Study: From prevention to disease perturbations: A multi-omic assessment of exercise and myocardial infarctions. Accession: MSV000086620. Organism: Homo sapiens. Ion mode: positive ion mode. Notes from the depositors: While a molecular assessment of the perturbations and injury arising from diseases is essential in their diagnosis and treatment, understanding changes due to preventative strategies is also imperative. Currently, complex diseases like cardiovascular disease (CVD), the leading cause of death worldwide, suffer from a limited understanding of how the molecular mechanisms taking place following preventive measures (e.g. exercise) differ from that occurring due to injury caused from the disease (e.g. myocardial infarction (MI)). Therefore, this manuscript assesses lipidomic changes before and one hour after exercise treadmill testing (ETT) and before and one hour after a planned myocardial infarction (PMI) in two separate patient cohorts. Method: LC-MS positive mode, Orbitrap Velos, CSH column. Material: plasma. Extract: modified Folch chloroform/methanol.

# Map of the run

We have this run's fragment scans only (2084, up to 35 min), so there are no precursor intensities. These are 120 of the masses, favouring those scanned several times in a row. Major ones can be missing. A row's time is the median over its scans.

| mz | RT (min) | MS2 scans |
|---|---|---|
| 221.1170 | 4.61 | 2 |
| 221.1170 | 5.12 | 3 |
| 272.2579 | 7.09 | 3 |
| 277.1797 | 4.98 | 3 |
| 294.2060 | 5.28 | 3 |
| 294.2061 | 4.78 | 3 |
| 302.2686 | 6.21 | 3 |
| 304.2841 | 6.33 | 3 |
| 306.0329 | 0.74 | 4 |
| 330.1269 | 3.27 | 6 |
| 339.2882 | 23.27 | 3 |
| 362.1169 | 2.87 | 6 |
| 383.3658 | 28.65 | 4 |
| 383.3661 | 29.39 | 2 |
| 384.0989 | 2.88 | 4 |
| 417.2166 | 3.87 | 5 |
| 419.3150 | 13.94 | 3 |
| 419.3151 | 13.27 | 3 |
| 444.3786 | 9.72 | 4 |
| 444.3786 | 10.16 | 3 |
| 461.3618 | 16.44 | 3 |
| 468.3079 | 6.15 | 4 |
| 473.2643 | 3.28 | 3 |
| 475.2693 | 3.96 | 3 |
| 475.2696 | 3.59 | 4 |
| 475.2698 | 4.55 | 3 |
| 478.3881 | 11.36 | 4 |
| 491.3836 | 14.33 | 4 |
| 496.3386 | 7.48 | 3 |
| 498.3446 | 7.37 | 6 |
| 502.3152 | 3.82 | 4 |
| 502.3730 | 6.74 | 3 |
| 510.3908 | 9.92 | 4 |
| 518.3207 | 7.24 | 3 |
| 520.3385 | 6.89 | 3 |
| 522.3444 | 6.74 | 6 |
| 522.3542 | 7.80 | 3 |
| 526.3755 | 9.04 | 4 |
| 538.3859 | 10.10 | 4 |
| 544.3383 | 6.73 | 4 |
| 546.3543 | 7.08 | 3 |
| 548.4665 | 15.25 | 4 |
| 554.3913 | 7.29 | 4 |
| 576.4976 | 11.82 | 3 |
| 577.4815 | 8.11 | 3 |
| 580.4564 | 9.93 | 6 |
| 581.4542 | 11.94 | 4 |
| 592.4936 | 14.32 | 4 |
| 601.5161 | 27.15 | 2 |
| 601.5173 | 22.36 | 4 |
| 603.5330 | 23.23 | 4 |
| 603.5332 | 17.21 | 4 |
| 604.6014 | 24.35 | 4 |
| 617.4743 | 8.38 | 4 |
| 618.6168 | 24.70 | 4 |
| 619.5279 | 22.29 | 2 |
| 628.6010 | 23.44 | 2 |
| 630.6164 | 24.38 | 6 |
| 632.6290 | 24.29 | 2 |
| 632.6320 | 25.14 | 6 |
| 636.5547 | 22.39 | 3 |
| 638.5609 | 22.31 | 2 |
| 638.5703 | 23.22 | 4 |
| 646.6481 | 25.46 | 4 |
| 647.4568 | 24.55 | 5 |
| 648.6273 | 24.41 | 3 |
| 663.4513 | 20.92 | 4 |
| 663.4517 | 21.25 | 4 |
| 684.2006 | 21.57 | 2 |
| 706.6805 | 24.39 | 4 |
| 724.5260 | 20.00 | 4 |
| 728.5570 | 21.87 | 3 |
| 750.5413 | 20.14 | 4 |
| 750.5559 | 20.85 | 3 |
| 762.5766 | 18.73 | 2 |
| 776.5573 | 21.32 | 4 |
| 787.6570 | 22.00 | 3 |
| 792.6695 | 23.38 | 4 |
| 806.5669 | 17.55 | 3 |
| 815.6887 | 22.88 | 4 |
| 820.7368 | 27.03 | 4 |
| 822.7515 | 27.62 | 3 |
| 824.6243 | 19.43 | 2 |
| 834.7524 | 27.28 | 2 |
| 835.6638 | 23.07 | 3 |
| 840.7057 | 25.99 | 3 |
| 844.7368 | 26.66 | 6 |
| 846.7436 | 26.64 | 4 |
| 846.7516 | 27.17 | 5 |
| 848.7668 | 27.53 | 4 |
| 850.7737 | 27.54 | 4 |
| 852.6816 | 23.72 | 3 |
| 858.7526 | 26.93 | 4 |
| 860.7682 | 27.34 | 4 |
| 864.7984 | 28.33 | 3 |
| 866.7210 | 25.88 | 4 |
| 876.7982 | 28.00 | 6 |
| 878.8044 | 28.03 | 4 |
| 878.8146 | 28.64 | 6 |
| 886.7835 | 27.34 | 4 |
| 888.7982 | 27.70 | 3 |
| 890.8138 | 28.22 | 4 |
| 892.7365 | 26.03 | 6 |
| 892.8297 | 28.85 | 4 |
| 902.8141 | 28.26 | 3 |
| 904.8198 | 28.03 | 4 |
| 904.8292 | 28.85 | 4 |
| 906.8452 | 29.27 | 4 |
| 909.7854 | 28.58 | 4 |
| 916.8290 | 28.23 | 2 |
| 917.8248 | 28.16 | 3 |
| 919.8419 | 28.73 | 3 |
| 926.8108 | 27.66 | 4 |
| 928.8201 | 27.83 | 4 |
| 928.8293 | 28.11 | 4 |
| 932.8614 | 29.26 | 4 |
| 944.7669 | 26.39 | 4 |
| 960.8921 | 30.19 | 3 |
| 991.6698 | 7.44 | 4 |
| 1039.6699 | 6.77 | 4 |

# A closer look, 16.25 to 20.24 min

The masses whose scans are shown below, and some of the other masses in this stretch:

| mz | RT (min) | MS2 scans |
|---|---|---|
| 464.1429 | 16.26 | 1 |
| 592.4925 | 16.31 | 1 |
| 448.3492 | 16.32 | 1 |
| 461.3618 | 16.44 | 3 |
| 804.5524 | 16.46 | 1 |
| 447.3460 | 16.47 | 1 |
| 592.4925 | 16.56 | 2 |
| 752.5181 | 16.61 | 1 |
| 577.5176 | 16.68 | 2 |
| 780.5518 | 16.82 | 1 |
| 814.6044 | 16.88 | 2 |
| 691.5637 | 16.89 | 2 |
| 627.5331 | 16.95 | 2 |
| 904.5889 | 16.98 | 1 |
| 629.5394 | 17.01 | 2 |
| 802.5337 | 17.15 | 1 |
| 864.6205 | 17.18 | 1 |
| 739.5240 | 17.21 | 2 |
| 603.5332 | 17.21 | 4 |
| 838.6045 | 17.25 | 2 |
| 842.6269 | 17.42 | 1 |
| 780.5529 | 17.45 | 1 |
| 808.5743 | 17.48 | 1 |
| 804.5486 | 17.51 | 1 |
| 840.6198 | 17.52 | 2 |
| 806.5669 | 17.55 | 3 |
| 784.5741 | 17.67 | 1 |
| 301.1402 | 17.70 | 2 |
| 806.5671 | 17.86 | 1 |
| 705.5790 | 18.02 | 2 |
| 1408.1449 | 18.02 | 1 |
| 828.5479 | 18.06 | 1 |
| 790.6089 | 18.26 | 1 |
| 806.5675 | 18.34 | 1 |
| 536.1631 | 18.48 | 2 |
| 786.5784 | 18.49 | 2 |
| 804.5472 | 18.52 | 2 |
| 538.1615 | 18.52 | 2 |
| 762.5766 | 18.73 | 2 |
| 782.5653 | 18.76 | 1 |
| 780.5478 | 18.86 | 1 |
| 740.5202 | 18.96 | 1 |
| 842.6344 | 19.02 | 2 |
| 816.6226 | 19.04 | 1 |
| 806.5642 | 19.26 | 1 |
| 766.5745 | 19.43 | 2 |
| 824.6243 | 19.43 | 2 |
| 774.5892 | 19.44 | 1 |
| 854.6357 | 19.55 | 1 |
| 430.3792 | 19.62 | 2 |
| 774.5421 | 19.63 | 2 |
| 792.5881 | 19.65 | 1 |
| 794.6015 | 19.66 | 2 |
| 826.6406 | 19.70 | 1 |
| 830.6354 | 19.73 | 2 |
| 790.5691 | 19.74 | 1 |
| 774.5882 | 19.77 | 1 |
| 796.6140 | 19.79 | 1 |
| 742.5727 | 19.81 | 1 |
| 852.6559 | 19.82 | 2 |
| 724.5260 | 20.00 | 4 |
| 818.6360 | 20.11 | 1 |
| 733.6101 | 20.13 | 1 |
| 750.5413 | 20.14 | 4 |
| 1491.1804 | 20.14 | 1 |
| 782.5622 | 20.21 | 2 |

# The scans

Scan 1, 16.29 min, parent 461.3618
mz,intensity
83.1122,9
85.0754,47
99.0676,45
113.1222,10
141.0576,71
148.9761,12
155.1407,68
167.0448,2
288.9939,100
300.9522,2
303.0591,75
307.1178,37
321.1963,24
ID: Composition C29H49O4+; not identified further. A better scan would help confirm this. Much of the strong signal is not assigned to this ion.

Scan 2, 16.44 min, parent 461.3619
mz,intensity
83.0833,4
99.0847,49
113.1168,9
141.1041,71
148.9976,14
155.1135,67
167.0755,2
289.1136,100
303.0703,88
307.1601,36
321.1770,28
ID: Composition C29H49O4+; not identified further. A better scan would help confirm this. Much of the strong signal is not assigned to this ion.

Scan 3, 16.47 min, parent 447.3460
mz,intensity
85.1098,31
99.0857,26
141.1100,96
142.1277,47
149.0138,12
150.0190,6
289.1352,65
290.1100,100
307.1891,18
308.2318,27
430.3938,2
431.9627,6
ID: Best ion formula, uncertain: C28H47O4+. A better scan would help confirm this. Much of the strong signal is not assigned to this ion.

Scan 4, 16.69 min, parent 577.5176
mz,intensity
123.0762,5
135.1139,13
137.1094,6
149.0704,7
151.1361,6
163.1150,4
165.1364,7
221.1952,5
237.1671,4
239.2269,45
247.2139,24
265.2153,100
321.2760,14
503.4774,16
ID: Best ion formula, uncertain: C37H69O4+. A better scan would help confirm this.

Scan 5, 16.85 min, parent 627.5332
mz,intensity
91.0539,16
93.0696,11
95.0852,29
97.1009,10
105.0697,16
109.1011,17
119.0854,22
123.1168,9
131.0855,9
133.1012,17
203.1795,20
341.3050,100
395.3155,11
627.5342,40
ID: Best ion formula, uncertain: C41H71O4+.
Peaks: m/z 91.0539 C7H7+; m/z 93.0696 C7H9+; m/z 95.0852 C7H11+; m/z 97.1009 C7H13+; m/z 105.0697 C8H9+; m/z 109.1011 C8H13+; m/z 119.0854 C9H11+; m/z 123.1168 C9H15+; m/z 131.0855 C10H11+; m/z 133.1012 C10H13+; m/z 203.1795 C15H23+; m/z 341.3050 C21H41O3+; m/z 395.3155 C24H43O4+; m/z 627.5342 precursor

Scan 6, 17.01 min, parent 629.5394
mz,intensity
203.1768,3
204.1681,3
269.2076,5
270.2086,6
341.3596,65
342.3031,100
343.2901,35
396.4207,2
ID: Best ion formula, uncertain: C41H71O4+. What was isolated is the M+2 isotope of that ion.

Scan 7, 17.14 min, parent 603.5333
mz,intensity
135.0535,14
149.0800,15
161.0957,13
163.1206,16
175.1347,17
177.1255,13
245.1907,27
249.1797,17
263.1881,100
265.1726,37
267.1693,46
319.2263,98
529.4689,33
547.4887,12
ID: Best ion formula, uncertain: C39H71O4+. Much of the strong signal is not assigned to this ion.

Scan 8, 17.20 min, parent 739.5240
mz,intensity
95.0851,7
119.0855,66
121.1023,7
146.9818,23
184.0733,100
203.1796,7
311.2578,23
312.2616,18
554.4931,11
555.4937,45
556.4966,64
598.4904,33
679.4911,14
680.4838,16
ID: Small ions: 119.0855 C9H11+, 95.0851 C7H11+.

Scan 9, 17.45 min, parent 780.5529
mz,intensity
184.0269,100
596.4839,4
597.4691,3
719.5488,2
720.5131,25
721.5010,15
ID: Best ion formula, uncertain: C44H79NO8P+.

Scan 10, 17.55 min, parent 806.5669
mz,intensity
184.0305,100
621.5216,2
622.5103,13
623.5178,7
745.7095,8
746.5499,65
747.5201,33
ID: Tentatively the lipid PC 38:6 (C46H80NO8P, [M+H]+). Confidence 0.68.
Peaks: m/z 746.5499 C44H77NO6P+; m/z 747.5201 C43H74NO7P+•

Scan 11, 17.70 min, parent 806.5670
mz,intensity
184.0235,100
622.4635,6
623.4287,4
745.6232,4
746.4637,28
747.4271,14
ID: C46H81NO8P+; most likely C46H80NO8P as [M+H]+. No structure assigned. Confidence 0.79.
Peaks: m/z 184.0235 C7H6NO5+

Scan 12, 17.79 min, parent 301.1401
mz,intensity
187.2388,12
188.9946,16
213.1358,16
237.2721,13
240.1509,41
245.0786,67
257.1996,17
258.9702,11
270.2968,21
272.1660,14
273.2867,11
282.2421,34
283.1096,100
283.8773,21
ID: Best ion formula, uncertain: C16H22NaO4+.

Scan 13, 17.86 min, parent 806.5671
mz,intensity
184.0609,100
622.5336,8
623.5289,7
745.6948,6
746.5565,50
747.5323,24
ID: Tentatively the lipid PC 38:6 (C46H80NO8P, [M+H]+). Confidence 0.60.
Peaks: m/z 184.0609 C8H10NO4+; m/z 747.5323 C44H76O7P+

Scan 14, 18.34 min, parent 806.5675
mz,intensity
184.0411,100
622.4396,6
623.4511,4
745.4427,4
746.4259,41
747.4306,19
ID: Best ion formula, uncertain: C46H81NO8P+.

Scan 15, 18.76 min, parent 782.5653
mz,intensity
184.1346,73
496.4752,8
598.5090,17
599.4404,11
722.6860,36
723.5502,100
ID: Best ion formula, uncertain: C42H82NNaO8P+. Confidence 0.70. Likely class: Glycerophospholipids.

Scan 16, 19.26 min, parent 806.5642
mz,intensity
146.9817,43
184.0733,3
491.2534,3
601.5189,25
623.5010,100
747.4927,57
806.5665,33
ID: Probably PC 36:3, C44H82NO8P, as [M+Na]+. Confidence 0.83.
Peaks: m/z 146.9817 C2H5NaO4P+; m/z 601.5189 C39H69O4+; m/z 747.4927 C41H73NaO8P+; m/z 806.5665 precursor

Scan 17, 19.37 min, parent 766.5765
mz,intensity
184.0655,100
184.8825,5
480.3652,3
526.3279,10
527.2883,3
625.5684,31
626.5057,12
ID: Best ion formula, uncertain: C44H81NO7P+. A better scan would help confirm this. Confidence 0.78.
Peaks: m/z 526.3279 C28H49NO6P+; m/z 625.5684 C39H78O3P+

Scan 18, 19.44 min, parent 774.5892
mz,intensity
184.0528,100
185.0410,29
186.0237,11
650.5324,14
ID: Best ion formula, uncertain: C43H83NO8P+.

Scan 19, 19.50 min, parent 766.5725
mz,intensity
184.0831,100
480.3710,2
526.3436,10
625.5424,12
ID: Best ion formula, uncertain: C44H81NO7P+. A better scan would help confirm this.

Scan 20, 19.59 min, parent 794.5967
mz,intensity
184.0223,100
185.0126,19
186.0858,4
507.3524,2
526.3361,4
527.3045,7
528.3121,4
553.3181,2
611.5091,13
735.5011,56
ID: Best ion formula, uncertain: C46H83NO7P+. What was isolated is the M+2 isotope of that ion.

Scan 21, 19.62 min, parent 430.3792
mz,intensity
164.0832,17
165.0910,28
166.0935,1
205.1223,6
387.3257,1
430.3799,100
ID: Tentative formulas, best first: C25H53NO2P+ 0.16.

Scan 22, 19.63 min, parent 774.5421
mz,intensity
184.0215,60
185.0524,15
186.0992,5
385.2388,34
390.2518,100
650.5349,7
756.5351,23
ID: Composition C45H77NO7P+; not identified further. A better scan would help confirm this. Confidence 0.96.
Peaks: m/z 756.5351 C45H75NO6P+

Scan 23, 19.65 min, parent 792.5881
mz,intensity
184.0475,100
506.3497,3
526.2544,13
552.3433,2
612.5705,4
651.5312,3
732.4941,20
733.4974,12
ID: Best ion formula, uncertain: C46H83NO7P+. A better scan would help confirm this. Much of the strong signal is not assigned to this ion.

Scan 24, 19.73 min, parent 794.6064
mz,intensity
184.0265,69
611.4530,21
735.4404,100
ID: Best ion formula, uncertain: C46H85NO7P+. A better scan would help confirm this. Much of the strong signal is not assigned to this ion.

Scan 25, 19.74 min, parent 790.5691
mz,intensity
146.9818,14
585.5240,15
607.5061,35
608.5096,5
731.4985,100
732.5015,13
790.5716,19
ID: C44H82NNaO7P+; most likely C44H82NO7P as [M+Na]+. No structure assigned. Confidence 0.74. Likely class: Glycerophospholipids.
Peaks: m/z 146.9818 C2H5NaO4P+; m/z 585.5240 C39H69O3+; m/z 731.4985 C41H73NaO7P+; m/z 790.5716 precursor

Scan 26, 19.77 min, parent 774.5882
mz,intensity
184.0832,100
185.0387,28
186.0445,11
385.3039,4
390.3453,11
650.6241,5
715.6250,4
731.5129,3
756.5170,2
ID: Best ion formula, uncertain: C46H80NO8+. A better scan would help confirm this.

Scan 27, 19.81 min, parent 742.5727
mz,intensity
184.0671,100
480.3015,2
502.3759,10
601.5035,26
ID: Best ion formula, uncertain: C42H81NO7P+. A better scan would help confirm this. Much of the strong signal is not assigned to this ion.

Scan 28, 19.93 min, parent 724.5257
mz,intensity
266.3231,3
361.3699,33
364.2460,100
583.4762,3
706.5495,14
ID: Best ion formula, uncertain: C41H75NO7P+. A better scan would help confirm this.

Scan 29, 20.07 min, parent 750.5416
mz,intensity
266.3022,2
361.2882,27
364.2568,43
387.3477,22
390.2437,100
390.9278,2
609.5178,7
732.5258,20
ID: C43H77NO7P+; most likely C43H76NO7P as [M+H]+. No structure assigned. A better scan would help confirm this. Confidence 0.80.
Peaks: m/z 361.2882 C27H37+; m/z 387.3477 C23H47O4+; m/z 390.2437 C26H32NO2+

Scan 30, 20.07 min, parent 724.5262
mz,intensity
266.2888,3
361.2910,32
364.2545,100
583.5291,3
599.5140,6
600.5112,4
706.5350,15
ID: Best ion formula, uncertain: C41H75NO7P+. A better scan would help confirm this.

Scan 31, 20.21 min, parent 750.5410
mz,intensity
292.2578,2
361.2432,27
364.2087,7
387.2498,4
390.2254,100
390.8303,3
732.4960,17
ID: Composition C43H77NO7P+; not identified further. A better scan would help confirm this.

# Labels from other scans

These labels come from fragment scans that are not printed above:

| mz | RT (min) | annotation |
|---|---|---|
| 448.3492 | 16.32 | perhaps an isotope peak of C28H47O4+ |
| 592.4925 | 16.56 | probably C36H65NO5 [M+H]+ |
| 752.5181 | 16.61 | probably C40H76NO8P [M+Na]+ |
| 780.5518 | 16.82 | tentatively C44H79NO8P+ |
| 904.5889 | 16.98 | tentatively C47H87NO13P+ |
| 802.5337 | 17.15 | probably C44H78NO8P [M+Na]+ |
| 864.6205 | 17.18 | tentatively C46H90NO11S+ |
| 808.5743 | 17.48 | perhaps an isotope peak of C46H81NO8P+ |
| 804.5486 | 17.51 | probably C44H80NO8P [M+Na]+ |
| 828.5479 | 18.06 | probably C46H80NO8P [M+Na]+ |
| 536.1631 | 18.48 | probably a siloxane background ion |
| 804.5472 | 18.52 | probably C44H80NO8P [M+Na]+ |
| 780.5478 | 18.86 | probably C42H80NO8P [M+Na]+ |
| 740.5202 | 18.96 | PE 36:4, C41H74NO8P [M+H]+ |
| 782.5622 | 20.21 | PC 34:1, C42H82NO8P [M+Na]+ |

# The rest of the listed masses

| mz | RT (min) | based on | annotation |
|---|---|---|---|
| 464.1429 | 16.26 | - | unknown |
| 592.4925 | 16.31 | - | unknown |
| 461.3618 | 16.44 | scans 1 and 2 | probably C29H49O4+ (the spectrum may be mixed) |
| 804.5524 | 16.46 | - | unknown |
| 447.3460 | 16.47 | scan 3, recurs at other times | tentatively C28H47O4+ (the spectrum may be mixed) (perhaps background, or a peak's tail) |
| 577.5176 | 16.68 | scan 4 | tentatively C37H69O4+ |
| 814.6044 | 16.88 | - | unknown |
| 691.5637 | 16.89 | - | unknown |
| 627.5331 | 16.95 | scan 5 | tentatively C41H71O4+ |
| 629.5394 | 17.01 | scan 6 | perhaps an isotope peak of C41H71O4+ |
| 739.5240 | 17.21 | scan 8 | unknown |
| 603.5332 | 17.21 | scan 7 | tentatively C39H71O4+ (the spectrum may be mixed) |
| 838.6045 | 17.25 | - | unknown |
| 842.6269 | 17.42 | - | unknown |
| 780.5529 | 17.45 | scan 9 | tentatively C44H79NO8P+ |
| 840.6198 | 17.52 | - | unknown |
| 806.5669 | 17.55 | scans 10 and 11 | tentatively PC 38:6, C46H80NO8P [M+H]+ |
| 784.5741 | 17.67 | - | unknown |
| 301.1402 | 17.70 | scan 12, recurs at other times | tentatively C16H22NaO4+ (perhaps background, or a peak's tail) |
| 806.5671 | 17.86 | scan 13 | tentatively PC 38:6, C46H80NO8P [M+H]+ |
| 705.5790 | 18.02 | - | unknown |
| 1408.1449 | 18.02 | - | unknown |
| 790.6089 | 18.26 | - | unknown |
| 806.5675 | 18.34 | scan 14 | tentatively C46H81NO8P+ |
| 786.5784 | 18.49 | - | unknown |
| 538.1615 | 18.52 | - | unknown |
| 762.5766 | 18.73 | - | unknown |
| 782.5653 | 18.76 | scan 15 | tentatively C42H82NNaO8P+ |
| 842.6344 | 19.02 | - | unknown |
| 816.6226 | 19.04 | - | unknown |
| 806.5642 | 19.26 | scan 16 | likely PC 36:3, C44H82NO8P [M+Na]+ |
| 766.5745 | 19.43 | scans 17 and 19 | tentatively C44H81NO7P+ |
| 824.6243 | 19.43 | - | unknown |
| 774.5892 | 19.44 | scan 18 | perhaps an isotope peak of C43H83NO8P+ |
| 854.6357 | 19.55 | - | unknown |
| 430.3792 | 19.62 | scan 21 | unknown |
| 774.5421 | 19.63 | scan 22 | probably C45H77NO7P+ |
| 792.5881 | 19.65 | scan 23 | tentatively C46H83NO7P+ (the spectrum may be mixed) |
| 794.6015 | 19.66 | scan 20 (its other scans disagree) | perhaps an isotope peak of C46H83NO7P+ |
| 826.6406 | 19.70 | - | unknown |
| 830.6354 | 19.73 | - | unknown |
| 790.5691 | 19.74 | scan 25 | probably C44H82NO7P [M+Na]+ |
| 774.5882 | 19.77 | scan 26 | tentatively C46H80NO8+ |
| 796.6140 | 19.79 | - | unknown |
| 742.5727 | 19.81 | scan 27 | tentatively C42H81NO7P+ (the spectrum may be mixed) |
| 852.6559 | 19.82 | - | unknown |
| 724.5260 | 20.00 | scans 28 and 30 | tentatively C41H75NO7P+ |
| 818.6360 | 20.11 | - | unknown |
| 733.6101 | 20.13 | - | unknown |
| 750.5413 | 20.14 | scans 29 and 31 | probably C43H76NO7P [M+H]+ |
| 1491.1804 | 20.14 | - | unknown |